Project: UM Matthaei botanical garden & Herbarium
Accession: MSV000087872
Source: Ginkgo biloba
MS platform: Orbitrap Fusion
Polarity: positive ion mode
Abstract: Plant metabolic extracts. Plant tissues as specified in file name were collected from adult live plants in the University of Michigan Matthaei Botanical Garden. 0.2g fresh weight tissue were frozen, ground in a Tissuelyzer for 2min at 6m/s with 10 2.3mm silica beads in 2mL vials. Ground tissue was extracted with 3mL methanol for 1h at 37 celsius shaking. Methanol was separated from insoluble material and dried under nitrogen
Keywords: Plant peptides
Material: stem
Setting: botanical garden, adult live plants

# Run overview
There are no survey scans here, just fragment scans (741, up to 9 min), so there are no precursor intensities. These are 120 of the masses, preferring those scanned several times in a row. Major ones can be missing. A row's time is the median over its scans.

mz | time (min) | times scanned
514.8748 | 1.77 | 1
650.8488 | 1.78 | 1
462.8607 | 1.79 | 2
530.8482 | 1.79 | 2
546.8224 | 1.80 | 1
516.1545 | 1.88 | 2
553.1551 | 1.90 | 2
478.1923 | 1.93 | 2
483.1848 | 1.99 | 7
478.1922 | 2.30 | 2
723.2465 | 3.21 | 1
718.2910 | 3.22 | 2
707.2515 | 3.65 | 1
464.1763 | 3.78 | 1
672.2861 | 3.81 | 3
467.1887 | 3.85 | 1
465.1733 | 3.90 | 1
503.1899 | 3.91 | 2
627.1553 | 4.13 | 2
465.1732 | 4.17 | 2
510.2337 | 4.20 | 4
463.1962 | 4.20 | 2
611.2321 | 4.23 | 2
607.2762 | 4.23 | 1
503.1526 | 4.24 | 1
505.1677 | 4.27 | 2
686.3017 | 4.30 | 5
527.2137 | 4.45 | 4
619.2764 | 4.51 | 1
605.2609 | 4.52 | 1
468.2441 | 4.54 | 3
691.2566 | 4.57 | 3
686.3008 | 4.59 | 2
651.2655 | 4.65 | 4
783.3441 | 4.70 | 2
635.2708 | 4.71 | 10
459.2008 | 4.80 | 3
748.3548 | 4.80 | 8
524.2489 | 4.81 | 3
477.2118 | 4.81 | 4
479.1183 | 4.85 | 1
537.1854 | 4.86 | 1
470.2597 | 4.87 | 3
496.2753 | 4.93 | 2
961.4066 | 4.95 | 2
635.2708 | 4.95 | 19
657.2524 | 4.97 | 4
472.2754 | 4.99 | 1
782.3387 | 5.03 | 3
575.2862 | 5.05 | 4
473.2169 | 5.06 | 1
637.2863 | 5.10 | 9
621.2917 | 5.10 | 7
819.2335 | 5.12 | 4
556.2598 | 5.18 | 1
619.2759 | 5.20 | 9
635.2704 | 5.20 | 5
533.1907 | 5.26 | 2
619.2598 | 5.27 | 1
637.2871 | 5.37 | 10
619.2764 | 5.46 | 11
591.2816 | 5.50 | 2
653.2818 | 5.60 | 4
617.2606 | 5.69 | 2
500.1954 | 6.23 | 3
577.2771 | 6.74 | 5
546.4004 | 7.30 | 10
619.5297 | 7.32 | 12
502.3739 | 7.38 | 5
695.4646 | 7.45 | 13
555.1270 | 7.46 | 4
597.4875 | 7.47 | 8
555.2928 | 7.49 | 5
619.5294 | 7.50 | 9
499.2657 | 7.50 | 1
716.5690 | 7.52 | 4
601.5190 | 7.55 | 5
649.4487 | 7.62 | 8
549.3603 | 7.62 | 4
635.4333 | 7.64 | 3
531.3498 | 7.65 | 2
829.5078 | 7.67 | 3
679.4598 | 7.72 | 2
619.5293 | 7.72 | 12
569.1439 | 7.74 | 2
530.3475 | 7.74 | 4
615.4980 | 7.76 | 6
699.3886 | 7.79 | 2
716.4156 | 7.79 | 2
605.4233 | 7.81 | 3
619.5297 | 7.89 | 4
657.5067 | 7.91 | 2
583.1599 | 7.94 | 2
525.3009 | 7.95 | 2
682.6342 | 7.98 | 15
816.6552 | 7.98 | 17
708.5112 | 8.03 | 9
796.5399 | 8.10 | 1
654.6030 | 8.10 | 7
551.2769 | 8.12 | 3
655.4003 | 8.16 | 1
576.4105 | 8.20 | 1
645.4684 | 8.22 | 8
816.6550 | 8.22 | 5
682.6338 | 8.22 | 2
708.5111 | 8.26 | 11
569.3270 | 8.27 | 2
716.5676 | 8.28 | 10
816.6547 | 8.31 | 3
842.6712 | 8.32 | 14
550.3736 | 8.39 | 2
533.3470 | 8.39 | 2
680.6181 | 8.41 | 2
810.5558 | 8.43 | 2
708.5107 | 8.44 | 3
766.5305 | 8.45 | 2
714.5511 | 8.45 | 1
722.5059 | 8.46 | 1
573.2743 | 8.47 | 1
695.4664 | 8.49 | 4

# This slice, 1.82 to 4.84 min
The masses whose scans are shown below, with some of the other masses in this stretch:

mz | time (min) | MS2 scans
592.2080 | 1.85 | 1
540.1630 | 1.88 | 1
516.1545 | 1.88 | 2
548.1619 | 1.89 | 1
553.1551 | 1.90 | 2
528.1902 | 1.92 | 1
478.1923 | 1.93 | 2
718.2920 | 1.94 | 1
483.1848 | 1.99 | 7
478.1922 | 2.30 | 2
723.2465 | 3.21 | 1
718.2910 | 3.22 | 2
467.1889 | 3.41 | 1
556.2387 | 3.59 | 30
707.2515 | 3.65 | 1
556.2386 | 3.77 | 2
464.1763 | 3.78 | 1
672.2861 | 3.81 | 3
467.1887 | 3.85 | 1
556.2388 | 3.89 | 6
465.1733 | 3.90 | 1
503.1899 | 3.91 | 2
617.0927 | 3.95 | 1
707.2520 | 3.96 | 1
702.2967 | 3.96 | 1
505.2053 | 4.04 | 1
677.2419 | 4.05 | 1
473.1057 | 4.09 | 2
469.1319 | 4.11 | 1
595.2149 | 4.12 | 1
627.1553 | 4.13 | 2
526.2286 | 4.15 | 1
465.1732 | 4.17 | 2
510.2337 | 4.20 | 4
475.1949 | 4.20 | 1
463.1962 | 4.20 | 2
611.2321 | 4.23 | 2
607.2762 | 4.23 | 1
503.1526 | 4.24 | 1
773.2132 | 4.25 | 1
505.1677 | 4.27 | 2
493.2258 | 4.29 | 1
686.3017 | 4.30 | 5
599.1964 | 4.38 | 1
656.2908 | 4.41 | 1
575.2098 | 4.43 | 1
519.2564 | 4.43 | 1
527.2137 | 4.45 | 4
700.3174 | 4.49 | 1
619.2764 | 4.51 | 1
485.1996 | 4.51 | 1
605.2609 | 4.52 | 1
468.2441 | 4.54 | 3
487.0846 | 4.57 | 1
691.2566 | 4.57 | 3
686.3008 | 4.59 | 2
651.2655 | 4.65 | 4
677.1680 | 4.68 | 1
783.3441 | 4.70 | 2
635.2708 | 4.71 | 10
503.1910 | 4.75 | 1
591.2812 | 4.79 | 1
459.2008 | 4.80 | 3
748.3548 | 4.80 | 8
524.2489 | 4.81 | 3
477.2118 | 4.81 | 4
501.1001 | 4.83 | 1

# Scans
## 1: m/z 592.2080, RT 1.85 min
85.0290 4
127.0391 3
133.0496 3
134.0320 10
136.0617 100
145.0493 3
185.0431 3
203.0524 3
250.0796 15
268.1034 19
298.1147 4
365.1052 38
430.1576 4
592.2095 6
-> Ion formula C21H38NO18+; adduct and structure open. A better scan would help confirm this.

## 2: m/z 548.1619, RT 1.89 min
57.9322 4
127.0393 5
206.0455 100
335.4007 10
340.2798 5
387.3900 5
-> Best ion formula, uncertain: C22H30NO15+.
Annotated peaks:
  206.0455 C10H8NO4+
  127.0393 C6H7O3+

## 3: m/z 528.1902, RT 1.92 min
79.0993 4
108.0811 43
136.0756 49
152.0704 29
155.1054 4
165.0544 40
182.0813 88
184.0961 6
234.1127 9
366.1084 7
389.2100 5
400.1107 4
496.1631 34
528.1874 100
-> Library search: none. No formula scored well. Losses from the precursor: CH4O to 496.1631. Small ions: 108.0811 C7H10N+.

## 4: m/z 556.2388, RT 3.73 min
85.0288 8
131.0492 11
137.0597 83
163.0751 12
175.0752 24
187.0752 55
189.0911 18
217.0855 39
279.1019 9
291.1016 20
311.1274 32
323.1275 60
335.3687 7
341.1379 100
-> Ion formula C26H38NO12+; adduct and structure open. Class: Lignan glycosides.
Annotated peaks:
  291.1016 C19H15O3+
  279.1019 C18H15O3+
  217.0855 C13H13O3+
  189.0911 C12H13O2+
  187.0752 C12H11O2+
  175.0752 C11H11O2+
  163.0751 C10H11O2+
  137.0597 C8H9O2+
  131.0492 C9H7O+
  85.0288 C4H5O2+

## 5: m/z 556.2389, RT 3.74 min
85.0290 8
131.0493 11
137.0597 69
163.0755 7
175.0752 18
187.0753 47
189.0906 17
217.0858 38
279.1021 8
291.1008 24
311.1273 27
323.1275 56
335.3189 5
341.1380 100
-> Ion formula C26H38NO12+; adduct and structure open. Class: Lignan glycosides.
Annotated peaks:
  291.1008 C19H15O3+
  279.1021 C18H15O3+
  217.0858 C13H13O3+
  189.0906 C12H13O2+
  187.0753 C12H11O2+
  175.0752 C11H11O2+
  163.0755 C10H11O2+
  137.0597 C8H9O2+
  131.0493 C9H7O+
  85.0290 C4H5O2+

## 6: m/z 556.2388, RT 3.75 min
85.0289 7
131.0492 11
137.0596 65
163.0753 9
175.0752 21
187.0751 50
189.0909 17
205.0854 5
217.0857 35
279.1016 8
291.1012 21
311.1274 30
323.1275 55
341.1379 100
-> Ion formula C26H38NO12+; adduct and structure open. Class: Lignan glycosides.
Annotated peaks:
  291.1012 C19H15O3+
  279.1016 C18H15O3+
  217.0857 C13H13O3+
  205.0854 C12H13O3+
  189.0909 C12H13O2+
  187.0751 C12H11O2+
  175.0752 C11H11O2+
  163.0753 C10H11O2+
  137.0596 C8H9O2+
  131.0492 C9H7O+
  85.0289 C4H5O2+

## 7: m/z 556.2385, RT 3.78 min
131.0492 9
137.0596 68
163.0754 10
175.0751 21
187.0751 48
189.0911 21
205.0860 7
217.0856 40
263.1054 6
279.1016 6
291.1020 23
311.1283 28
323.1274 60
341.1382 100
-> Ion formula C26H38NO12+; adduct and structure open. Class: Lignan glycosides.
Annotated peaks:
  291.1020 C19H15O3+
  279.1016 C18H15O3+
  217.0856 C13H13O3+
  205.0860 C12H13O3+
  189.0911 C12H13O2+
  187.0751 C12H11O2+
  175.0751 C11H11O2+
  163.0754 C10H11O2+
  137.0596 C8H9O2+
  131.0492 C9H7O+

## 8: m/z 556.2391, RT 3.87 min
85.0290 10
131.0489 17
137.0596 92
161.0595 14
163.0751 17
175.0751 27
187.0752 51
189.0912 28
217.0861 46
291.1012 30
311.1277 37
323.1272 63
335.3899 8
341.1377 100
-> Ion formula C26H38NO12+; adduct and structure open. Class: Lignan glycosides.
Annotated peaks:
  291.1012 C19H15O3+
  217.0861 C13H13O3+
  189.0912 C12H13O2+
  187.0752 C12H11O2+
  175.0751 C11H11O2+
  163.0751 C10H11O2+
  161.0595 C10H9O2+
  137.0596 C8H9O2+
  131.0489 C9H7O+
  85.0290 C4H5O2+

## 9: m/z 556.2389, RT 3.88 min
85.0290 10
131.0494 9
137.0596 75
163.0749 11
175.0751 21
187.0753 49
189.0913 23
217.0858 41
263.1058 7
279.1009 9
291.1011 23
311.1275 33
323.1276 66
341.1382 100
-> Ion formula C26H38NO12+; adduct and structure open. Class: Lignan glycosides.
Annotated peaks:
  291.1011 C19H15O3+
  279.1009 C18H15O3+
  263.1058 C18H15O2+
  217.0858 C13H13O3+
  189.0913 C12H13O2+
  187.0753 C12H11O2+
  175.0751 C11H11O2+
  163.0749 C10H11O2+
  137.0596 C8H9O2+
  131.0494 C9H7O+
  85.0290 C4H5O2+

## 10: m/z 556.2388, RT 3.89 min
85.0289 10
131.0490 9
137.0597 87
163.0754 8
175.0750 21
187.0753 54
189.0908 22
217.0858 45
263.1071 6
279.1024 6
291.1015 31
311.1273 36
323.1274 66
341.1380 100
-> Ion formula C26H38NO12+; adduct and structure open. Class: Lignan glycosides.
Annotated peaks:
  291.1015 C19H15O3+
  279.1024 C18H15O3+
  263.1071 C18H15O2+
  217.0858 C13H13O3+
  189.0908 C12H13O2+
  187.0753 C12H11O2+
  175.0750 C11H11O2+
  163.0754 C10H11O2+
  137.0597 C8H9O2+
  131.0490 C9H7O+
  85.0289 C4H5O2+

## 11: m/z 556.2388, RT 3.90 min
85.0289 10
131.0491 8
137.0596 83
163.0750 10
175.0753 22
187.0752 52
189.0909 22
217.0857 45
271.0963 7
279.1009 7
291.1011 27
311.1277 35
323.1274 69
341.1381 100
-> Ion formula C26H38NO12+; adduct and structure open.
Annotated peaks:
  291.1011 C19H15O3+
  279.1009 C18H15O3+
  271.0963 C16H15O4+
  217.0857 C13H13O3+
  189.0909 C12H13O2+
  187.0752 C12H11O2+
  175.0753 C11H11O2+
  163.0750 C10H11O2+
  137.0596 C8H9O2+
  131.0491 C9H7O+
  85.0289 C4H5O2+

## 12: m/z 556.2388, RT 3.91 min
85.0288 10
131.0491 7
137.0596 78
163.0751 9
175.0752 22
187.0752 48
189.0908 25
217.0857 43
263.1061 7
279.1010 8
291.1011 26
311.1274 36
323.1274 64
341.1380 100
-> Ion formula C26H38NO12+; adduct and structure open. Class: Lignan glycosides.
Annotated peaks:
  291.1011 C19H15O3+
  279.1010 C18H15O3+
  263.1061 C18H15O2+
  217.0857 C13H13O3+
  189.0908 C12H13O2+
  187.0752 C12H11O2+
  175.0752 C11H11O2+
  163.0751 C10H11O2+
  137.0596 C8H9O2+
  131.0491 C9H7O+
  85.0288 C4H5O2+

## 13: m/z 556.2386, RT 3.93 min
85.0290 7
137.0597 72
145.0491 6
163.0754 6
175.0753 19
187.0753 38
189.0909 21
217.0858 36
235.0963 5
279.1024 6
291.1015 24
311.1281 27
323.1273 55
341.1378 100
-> Ion formula C26H38NO12+; adduct and structure open. Class: Lignan glycosides.
Annotated peaks:
  291.1015 C19H15O3+
  279.1024 C18H15O3+
  235.0963 C13H15O4+
  217.0858 C13H13O3+
  189.0909 C12H13O2+
  187.0753 C12H11O2+
  175.0753 C11H11O2+
  163.0754 C10H11O2+
  145.0491 C6H9O4+
  137.0597 C8H9O2+
  85.0290 C4H5O2+

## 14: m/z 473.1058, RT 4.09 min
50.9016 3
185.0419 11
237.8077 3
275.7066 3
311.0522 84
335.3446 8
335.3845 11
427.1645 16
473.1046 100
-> Ion formula C21H22NaO11+; adduct and structure open. A better scan would help confirm this.
Annotated peaks:
  473.1046 C21H22NaO11+ precursor
  311.0522 C15H12NaO6+
  185.0419 C6H10NaO5+

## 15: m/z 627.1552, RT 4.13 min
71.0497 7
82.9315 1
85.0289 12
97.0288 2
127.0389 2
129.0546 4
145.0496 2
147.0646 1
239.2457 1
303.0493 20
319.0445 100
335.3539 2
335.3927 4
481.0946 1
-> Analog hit: kaempferol-3-O-rutinoside | CC1OC(OCC2OC(Oc3c(-c4ccc(O)cc4)oc4cc(O)cc(O)c4c3=O)C(O)C(O)C2O)C(O)C(O)C1O | [M+H]+ | delta +31.9898 | +O2. 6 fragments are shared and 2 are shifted. Formula C27H30O17, [M+H]+. Likely change: two more oxygens. The formula is firmer than the structure.
Annotated peaks:
  319.0445 C15H11O8+
  147.0646 C6H11O4+
  145.0496 C6H9O4+
  129.0546 C6H9O3+
  97.0288 C5H5O2+
  85.0289 C4H5O2+
  71.0497 C4H7O+

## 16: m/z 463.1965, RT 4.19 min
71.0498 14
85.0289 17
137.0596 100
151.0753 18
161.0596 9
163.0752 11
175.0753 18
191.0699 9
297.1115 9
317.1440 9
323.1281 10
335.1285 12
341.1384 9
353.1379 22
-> Best ion formula, uncertain: C24H31O9+.
Annotated peaks:
  353.1379 C21H21O5+
  341.1384 C20H21O5+
  335.1285 C21H19O4+
  297.1115 C18H17O4+
  191.0699 C11H11O3+
  175.0753 C11H11O2+
  163.0752 C10H11O2+
  161.0596 C10H9O2+
  151.0753 C9H11O2+
  137.0596 C8H9O2+
  85.0289 C4H5O2+
  71.0498 C4H7O+

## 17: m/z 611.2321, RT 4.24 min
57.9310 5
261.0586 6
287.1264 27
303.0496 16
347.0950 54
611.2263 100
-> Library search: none. Candidate ion formulas, none certain: C27H40NaO14+ 0.42. Losses from the precursor: C12H20O10 to 287.1264.

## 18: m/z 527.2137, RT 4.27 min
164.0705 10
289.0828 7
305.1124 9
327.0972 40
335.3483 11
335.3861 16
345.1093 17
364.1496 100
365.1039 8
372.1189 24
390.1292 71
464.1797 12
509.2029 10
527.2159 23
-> Ion C26H31N4O8+, likely [M+H]+ of C26H30N4O8; structure open.
Annotated peaks:
  527.2159 C26H31N4O8+ precursor
  509.2029 C26H29N4O7+ (H2O lost)
  464.1797 C25H26N3O6+ (CH5NO2 lost)
  390.1292 C18H20N3O7+
  372.1189 C18H18N3O6+
  365.1039 C21H17O6+
  364.1496 C17H22N3O6+
  345.1093 C17H17N2O6+
  327.0972 C17H15N2O5+
  305.1124 C15H17N2O5+
  289.0828 C14H13N2O5+
  164.0705 C9H10NO2+

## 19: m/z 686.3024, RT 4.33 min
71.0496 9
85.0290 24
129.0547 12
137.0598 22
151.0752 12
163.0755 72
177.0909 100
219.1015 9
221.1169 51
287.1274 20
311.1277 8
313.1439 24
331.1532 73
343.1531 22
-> Ion C32H48NO15+, likely [M+NH4]+ of C32H44O15; structure open. Class: 2-arylbenzofuran flavonoids.
Chance of each structure for C32H44O15 [M+NH4]+:
  COc1cc(C2Oc3c(OC)cc(CCCO)cc3C2COC2OC(COC3OC(C)C(O)C(O)C3O)C(O)C(O)C2O)ccc1O (0.18)
  COc1cc(C2Oc3c(OC)cc(CCCOC4OC(CO)C(O)C(O)C4O)cc3C2COC2OC(C)C(O)C(O)C2O)ccc1O (0.14)
  COc1cc(C2Oc3c(OC)cc(CCCO)cc3C2COC2OC(CO)C(O)C(O)C2O)ccc1OC1OC(C)C(O)C(O)C1O (in silico) (0.06)
  other (0.62)
Annotated peaks:
  343.1531 C20H23O5+
  331.1532 C19H23O5+
  313.1439 C19H21O4+
  311.1277 C19H19O4+
  287.1274 C17H19O4+
  221.1169 C13H17O3+
  219.1015 C13H15O3+
  177.0909 C11H13O2+
  163.0755 C10H11O2+
  151.0752 C9H11O2+
  137.0598 C8H9O2+
  129.0547 C6H9O3+
  85.0290 C4H5O2+
  71.0496 C4H7O+

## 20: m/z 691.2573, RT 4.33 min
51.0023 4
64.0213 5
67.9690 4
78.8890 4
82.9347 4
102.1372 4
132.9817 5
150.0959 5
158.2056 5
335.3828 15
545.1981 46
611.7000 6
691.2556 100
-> Best ion formula, uncertain: C32H44NaO15+.
Annotated peaks:
  691.2556 C32H44NaO15+ precursor
  545.1981 C26H34NaO11+

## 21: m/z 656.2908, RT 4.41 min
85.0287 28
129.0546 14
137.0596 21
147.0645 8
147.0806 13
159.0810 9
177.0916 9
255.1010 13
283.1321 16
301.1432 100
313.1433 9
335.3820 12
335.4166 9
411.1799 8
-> Best ion formula, uncertain: C31H46NO14+.
Annotated peaks:
  313.1433 C19H21O4+
  301.1432 C18H21O4+
  283.1321 C18H19O3+
  255.1010 C16H15O3+
  177.0916 C11H13O2+
  159.0810 C11H11O+
  147.0806 C10H11O+
  147.0645 C6H11O4+
  137.0596 C8H9O2+
  129.0546 C6H9O3+
  85.0287 C4H5O2+

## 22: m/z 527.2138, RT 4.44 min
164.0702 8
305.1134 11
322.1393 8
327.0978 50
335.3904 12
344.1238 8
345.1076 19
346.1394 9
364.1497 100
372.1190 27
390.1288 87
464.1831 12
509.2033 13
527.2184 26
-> Ion C26H31N4O8+, likely [M+H]+ of C26H30N4O8; structure open.
Annotated peaks:
  527.2184 C26H31N4O8+ precursor
  509.2033 C26H29N4O7+ (H2O lost)
  464.1831 C25H26N3O6+ (CH5NO2 lost)
  390.1288 C18H20N3O7+
  372.1190 C18H18N3O6+
  364.1497 C17H22N3O6+
  346.1394 C17H20N3O5+
  345.1076 C17H17N2O6+
  344.1238 C17H18N3O5+
  327.0978 C17H15N2O5+
  322.1393 C15H20N3O5+
  305.1134 C15H17N2O5+
  164.0702 C9H10NO2+

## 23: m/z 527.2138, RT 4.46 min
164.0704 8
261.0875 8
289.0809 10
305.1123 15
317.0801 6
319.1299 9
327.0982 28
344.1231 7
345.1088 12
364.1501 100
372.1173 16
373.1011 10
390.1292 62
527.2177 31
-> Ion C26H31N4O8+, likely [M+H]+ of C26H30N4O8; structure open.
Annotated peaks:
  527.2177 C26H31N4O8+ precursor
  390.1292 C18H20N3O7+
  364.1501 C17H22N3O6+
  345.1088 C17H17N2O6+
  344.1231 C17H18N3O5+
  327.0982 C17H15N2O5+
  319.1299 C16H19N2O5+
  317.0801 C20H13O4+
  305.1123 C15H17N2O5+
  289.0809 C14H13N2O5+
  261.0875 C13H13N2O4+
  164.0704 C9H10NO2+

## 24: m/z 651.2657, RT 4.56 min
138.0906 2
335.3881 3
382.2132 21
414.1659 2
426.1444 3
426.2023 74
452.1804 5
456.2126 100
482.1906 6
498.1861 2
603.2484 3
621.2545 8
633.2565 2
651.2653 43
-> Best ion formula, uncertain: C33H39N4O10+. A better scan would help confirm this.
Annotated peaks:
  651.2653 C33H39N4O10+ precursor
  621.2545 C32H37N4O9+ (CH2O lost)
  456.2126 C24H30N3O6+
  452.1804 C24H26N3O6+
  426.2023 C23H28N3O5+
  382.2132 C22H28N3O3+

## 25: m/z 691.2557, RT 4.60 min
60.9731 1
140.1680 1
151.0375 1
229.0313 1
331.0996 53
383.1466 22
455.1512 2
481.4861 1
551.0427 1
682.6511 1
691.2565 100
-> Best ion formula, uncertain: C32H44NaO15+.
Annotated peaks:
  691.2565 C32H44NaO15+ precursor
  383.1466 C20H24NaO6+
  331.0996 C12H20NaO9+

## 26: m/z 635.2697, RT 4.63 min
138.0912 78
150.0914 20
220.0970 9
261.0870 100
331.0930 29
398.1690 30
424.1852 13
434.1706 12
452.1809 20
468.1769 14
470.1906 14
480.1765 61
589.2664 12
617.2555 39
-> Ion C33H39N4O9+, likely [M+H]+ of C33H38N4O9; structure open. Class: Tetrapyrroles and derivatives.
Annotated peaks:
  589.2664 C32H37N4O7+ (CH2O2 lost)
  480.1765 C25H26N3O7+
  470.1906 C24H28N3O7+
  468.1769 C24H26N3O7+
  452.1809 C24H26N3O6+
  434.1706 C24H24N3O5+
  331.0930 C16H15N2O6+
  261.0870 C13H13N2O4+
  220.0970 C12H14NO3+
  150.0914 C9H12NO+
  138.0912 C8H12NO+

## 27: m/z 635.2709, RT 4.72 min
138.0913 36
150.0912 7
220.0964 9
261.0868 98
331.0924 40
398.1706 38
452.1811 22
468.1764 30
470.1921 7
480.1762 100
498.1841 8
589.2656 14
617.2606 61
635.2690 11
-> Ion C33H39N4O9+, likely [M+H]+ of C33H38N4O9; structure open.
Annotated peaks:
  635.2690 C33H39N4O9+ precursor
  617.2606 C33H37N4O8+ (H2O lost)
  589.2656 C32H37N4O7+ (CH2O2 lost)
  480.1762 C25H26N3O7+
  470.1921 C24H28N3O7+
  468.1764 C24H26N3O7+
  452.1811 C24H26N3O6+
  398.1706 C21H24N3O5+
  331.0924 C16H15N2O6+
  261.0868 C13H13N2O4+
  220.0964 C12H14NO3+
  150.0912 C9H12NO+
  138.0913 C8H12NO+

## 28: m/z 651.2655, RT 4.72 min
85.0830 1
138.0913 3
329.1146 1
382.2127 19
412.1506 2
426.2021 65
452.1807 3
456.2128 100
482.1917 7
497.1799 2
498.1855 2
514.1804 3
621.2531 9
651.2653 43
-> Best ion formula, uncertain: C33H39N4O10+. A better scan would help confirm this.
Annotated peaks:
  651.2653 C33H39N4O10+ precursor
  621.2531 C32H37N4O9+ (CH2O lost)
  482.1917 C25H28N3O7+
  456.2128 C24H30N3O6+
  426.2021 C23H28N3O5+
  382.2127 C22H28N3O3+

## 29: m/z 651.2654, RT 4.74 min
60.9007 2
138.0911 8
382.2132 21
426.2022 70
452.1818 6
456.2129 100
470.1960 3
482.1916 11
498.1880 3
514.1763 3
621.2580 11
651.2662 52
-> Best ion formula, uncertain: C33H39N4O10+. A better scan would help confirm this.
Annotated peaks:
  651.2662 C33H39N4O10+ precursor
  621.2580 C32H37N4O9+ (CH2O lost)
  482.1916 C25H28N3O7+
  456.2129 C24H30N3O6+
  452.1818 C24H26N3O6+
  426.2022 C23H28N3O5+
  382.2132 C22H28N3O3+
  138.0911 C8H12NO+

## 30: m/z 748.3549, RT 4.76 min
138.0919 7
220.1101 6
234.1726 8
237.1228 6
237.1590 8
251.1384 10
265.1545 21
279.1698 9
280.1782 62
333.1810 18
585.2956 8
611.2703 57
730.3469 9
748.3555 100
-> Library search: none. No formula scored well. Losses from the precursor: H2O to 730.3469. Small ions: 138.0919 C8H12NO+.

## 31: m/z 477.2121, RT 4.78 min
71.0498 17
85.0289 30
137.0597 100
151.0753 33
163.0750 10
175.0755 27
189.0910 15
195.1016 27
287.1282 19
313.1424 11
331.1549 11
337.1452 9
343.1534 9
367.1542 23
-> Ion C25H33O9+, likely [M+H]+ of C25H32O9; structure open.
Annotated peaks:
  367.1542 C22H23O5+
  343.1534 C20H23O5+
  331.1549 C19H23O5+
  313.1424 C19H21O4+
  287.1282 C17H19O4+
  195.1016 C11H15O3+
  189.0910 C12H13O2+
  175.0755 C11H11O2+
  163.0750 C10H11O2+
  151.0753 C9H11O2+
  137.0597 C8H9O2+
  85.0289 C4H5O2+
  71.0498 C4H7O+

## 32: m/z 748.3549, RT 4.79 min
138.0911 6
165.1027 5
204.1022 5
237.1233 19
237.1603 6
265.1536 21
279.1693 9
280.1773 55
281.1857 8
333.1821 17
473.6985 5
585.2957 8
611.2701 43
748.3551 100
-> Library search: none. Candidate ion formulas, none certain: C40H54N5O5S2+ 0.09. Small ions: 165.1027 C9H13N2O+.

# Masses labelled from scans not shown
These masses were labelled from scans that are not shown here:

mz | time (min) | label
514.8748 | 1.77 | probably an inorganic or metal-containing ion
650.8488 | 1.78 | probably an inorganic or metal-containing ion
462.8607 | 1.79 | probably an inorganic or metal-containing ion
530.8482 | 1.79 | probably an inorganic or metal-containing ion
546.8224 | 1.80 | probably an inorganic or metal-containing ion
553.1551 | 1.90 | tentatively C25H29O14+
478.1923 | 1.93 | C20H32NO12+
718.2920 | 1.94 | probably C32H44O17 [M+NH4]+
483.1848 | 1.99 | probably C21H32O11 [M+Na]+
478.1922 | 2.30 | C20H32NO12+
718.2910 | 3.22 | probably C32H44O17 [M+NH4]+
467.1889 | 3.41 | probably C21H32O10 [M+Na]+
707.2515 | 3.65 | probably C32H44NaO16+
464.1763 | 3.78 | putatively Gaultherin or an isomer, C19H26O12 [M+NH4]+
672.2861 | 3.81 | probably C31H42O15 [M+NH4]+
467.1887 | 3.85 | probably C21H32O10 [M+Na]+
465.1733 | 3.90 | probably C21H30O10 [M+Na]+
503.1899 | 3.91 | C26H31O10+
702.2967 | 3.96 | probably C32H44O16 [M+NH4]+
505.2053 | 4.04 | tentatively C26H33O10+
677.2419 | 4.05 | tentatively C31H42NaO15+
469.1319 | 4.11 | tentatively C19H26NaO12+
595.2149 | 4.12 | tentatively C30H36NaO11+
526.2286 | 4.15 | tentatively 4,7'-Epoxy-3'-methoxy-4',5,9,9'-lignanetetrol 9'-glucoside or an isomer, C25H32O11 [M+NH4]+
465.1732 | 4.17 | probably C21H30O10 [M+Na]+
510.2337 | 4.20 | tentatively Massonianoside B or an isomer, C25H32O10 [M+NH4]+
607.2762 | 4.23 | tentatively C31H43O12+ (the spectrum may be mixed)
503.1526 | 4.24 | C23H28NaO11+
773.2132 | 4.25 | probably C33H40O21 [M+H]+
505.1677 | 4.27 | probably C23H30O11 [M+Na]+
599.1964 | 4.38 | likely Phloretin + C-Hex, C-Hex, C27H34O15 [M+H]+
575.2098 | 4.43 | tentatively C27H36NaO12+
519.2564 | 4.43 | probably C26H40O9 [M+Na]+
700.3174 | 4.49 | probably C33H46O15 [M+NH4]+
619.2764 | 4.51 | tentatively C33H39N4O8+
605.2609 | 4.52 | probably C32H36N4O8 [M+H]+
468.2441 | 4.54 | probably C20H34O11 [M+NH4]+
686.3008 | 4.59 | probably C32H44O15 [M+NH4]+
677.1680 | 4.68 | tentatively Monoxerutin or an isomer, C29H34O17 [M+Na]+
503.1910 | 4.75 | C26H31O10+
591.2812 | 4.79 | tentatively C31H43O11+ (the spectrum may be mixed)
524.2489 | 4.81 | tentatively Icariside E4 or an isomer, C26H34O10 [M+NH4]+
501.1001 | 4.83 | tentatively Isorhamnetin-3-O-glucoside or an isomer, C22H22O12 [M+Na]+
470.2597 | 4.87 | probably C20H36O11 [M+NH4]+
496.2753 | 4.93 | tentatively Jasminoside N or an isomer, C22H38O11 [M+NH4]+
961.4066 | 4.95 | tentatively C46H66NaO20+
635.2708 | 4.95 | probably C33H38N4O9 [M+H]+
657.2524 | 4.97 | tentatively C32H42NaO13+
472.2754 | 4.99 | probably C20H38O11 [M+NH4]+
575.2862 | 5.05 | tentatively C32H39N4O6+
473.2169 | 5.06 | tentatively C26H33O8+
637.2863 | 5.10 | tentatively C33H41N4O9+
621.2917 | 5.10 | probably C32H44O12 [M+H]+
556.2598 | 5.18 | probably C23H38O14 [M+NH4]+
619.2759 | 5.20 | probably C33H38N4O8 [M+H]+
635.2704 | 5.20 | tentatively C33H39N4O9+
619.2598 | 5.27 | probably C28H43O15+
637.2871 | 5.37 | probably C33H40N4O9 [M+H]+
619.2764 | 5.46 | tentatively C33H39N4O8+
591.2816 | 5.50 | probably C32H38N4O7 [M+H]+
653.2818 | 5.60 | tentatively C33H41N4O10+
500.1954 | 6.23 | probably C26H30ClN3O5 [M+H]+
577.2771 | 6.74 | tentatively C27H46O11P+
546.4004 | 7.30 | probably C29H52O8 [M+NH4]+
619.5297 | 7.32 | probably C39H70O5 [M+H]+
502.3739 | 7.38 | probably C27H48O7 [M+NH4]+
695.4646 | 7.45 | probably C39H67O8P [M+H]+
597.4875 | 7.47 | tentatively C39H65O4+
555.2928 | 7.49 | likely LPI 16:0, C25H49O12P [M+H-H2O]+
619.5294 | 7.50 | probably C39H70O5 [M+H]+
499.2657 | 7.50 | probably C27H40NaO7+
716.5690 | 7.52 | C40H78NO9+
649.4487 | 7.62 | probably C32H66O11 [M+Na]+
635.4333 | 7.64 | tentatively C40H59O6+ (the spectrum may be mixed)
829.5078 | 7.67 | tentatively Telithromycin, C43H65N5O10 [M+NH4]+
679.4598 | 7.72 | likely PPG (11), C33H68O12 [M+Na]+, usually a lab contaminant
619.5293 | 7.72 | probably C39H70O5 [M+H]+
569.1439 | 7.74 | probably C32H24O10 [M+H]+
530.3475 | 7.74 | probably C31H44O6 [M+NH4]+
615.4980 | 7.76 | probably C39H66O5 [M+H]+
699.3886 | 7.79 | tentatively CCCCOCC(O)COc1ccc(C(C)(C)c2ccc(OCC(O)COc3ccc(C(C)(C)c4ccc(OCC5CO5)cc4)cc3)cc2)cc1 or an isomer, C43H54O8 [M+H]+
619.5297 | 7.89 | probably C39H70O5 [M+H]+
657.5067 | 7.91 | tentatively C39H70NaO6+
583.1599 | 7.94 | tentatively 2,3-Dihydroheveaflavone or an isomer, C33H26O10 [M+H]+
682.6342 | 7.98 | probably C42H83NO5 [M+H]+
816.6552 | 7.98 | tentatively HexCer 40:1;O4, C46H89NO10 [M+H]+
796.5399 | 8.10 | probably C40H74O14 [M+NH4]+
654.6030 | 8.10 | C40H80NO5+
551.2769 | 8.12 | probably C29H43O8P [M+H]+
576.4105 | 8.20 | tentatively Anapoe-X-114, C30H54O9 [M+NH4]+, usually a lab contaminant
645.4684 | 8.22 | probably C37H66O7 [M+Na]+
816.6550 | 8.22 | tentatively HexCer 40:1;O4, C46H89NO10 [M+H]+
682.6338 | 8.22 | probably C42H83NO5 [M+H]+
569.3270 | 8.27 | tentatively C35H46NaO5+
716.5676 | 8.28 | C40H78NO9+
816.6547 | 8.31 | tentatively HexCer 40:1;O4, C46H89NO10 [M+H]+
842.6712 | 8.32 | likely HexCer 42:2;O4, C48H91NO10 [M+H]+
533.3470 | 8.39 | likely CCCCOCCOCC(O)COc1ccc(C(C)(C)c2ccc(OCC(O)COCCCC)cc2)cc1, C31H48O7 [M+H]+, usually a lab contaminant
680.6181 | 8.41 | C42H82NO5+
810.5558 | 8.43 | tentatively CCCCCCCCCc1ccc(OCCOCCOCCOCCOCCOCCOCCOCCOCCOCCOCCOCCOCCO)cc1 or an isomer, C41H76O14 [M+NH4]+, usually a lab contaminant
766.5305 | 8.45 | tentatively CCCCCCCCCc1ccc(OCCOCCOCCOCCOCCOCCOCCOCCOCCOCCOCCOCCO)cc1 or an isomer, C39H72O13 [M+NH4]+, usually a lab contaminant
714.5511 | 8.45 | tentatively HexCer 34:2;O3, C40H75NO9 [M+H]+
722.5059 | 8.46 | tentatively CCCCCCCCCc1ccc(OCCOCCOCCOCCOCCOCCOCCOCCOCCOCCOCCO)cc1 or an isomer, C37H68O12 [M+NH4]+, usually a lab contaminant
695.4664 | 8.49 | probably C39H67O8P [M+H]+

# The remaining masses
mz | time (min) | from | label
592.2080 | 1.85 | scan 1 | probably C21H38NO18+
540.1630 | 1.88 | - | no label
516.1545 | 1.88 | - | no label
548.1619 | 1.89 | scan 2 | tentatively C22H30NO15+
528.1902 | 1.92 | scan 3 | no label
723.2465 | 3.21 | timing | probably [M+Na]+ of the molecule that gives 718.2910 (C32H44O17)
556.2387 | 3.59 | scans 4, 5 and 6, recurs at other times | C26H38NO12+ (perhaps background, or a peak's tail)
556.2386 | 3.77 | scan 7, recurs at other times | C26H38NO12+ (perhaps background, or a peak's tail)
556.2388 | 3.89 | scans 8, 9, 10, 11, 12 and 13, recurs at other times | C26H38NO12+ (perhaps background, or a peak's tail)
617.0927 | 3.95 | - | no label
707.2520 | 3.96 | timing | probably [M+Na]+ of the molecule that gives 702.2967 (C32H44O16)
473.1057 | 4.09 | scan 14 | probably C21H22NaO11+
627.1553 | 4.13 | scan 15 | probably C27H30O17 [M+H]+
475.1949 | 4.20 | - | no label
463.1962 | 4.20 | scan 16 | tentatively C24H31O9+
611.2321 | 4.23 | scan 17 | no label
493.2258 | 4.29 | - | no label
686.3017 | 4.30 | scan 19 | probably C32H44O15 [M+NH4]+
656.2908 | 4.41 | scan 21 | tentatively C31H46NO14+
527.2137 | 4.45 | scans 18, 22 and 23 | probably C26H30N4O8 [M+H]+
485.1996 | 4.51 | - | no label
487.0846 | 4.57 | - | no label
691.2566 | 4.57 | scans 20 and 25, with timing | probably [M+Na]+ of the molecule that gives 686.3008 (C32H44O15)
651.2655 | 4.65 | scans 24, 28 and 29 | tentatively C33H39N4O10+
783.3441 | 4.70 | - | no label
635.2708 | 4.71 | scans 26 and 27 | probably C33H38N4O9 [M+H]+
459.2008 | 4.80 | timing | probably [M+H-H2O]+ of the molecule that gives 477.2118 (C25H32O9)
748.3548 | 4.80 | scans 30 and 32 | no label
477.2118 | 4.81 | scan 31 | probably C25H32O9 [M+H]+
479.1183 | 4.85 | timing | probably [M+H]+ of the molecule that gives 501.1001 (tentatively Isorhamnetin-3-O-glucoside or an isomer)
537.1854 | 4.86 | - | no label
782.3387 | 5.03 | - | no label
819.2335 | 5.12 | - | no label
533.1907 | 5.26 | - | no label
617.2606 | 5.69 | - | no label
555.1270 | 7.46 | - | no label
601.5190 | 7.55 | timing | probably [M+H-H2O]+ of the molecule that gives 619.5294 (C39H70O5)
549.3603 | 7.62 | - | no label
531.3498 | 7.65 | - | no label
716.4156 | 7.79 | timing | probably [M+NH4]+ of the molecule that gives 699.3886 (C43H54O8)
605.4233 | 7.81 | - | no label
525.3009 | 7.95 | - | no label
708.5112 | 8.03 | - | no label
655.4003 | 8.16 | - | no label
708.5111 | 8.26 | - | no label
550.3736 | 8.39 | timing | probably [M+NH4]+ of the molecule that gives 533.3470 (C31H48O7), usually a lab contaminant
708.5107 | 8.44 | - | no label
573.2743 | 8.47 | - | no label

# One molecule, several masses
- At 3.22 min, 2 masses probably come from one molecule, C32H44O17: 718.2910 [M+NH4]+ and 723.2465 [M+Na]+.
- At 3.96 min, 2 masses probably come from one molecule, C32H44O16: 702.2967 [M+NH4]+ and 707.2520 [M+Na]+.
- At 4.59 min, 2 masses probably come from one molecule, C32H44O15: 686.3008 [M+NH4]+ and 691.2566 [M+Na]+.
- At 4.81 min, 2 masses probably come from one molecule, C25H32O9: 477.2118 [M+H]+ and 459.2008 [M+H-H2O]+.
- At 4.83 min, 2 masses probably come from one molecule, tentatively Isorhamnetin-3-O-glucoside or an isomer (C22H22O12): 501.1001 [M+Na]+ and 479.1183 [M+H]+.
- At 7.50 min, 2 masses probably come from one molecule, C39H70O5: 619.5294 [M+H]+ and 601.5190 [M+H-H2O]+.
- At 7.79 min, 2 masses probably come from one molecule, tentatively CCCCOCC(O)COc1ccc(C(C)(C)c2ccc(OCC(O)COc3ccc(C(C)(C)c4ccc(OCC5CO5)cc4)cc3)cc2)cc1 or an isomer (C43H54O8): 699.3886 [M+H]+ and 716.4156 [M+NH4]+.
- At 8.39 min, 2 masses probably come from one molecule, likely CCCCOCCOCC(O)COc1ccc(C(C)(C)c2ccc(OCC(O)COCCCC)cc2)cc1 (C31H48O7), usually a lab contaminant: 533.3470 [M+H]+ and 550.3736 [M+NH4]+.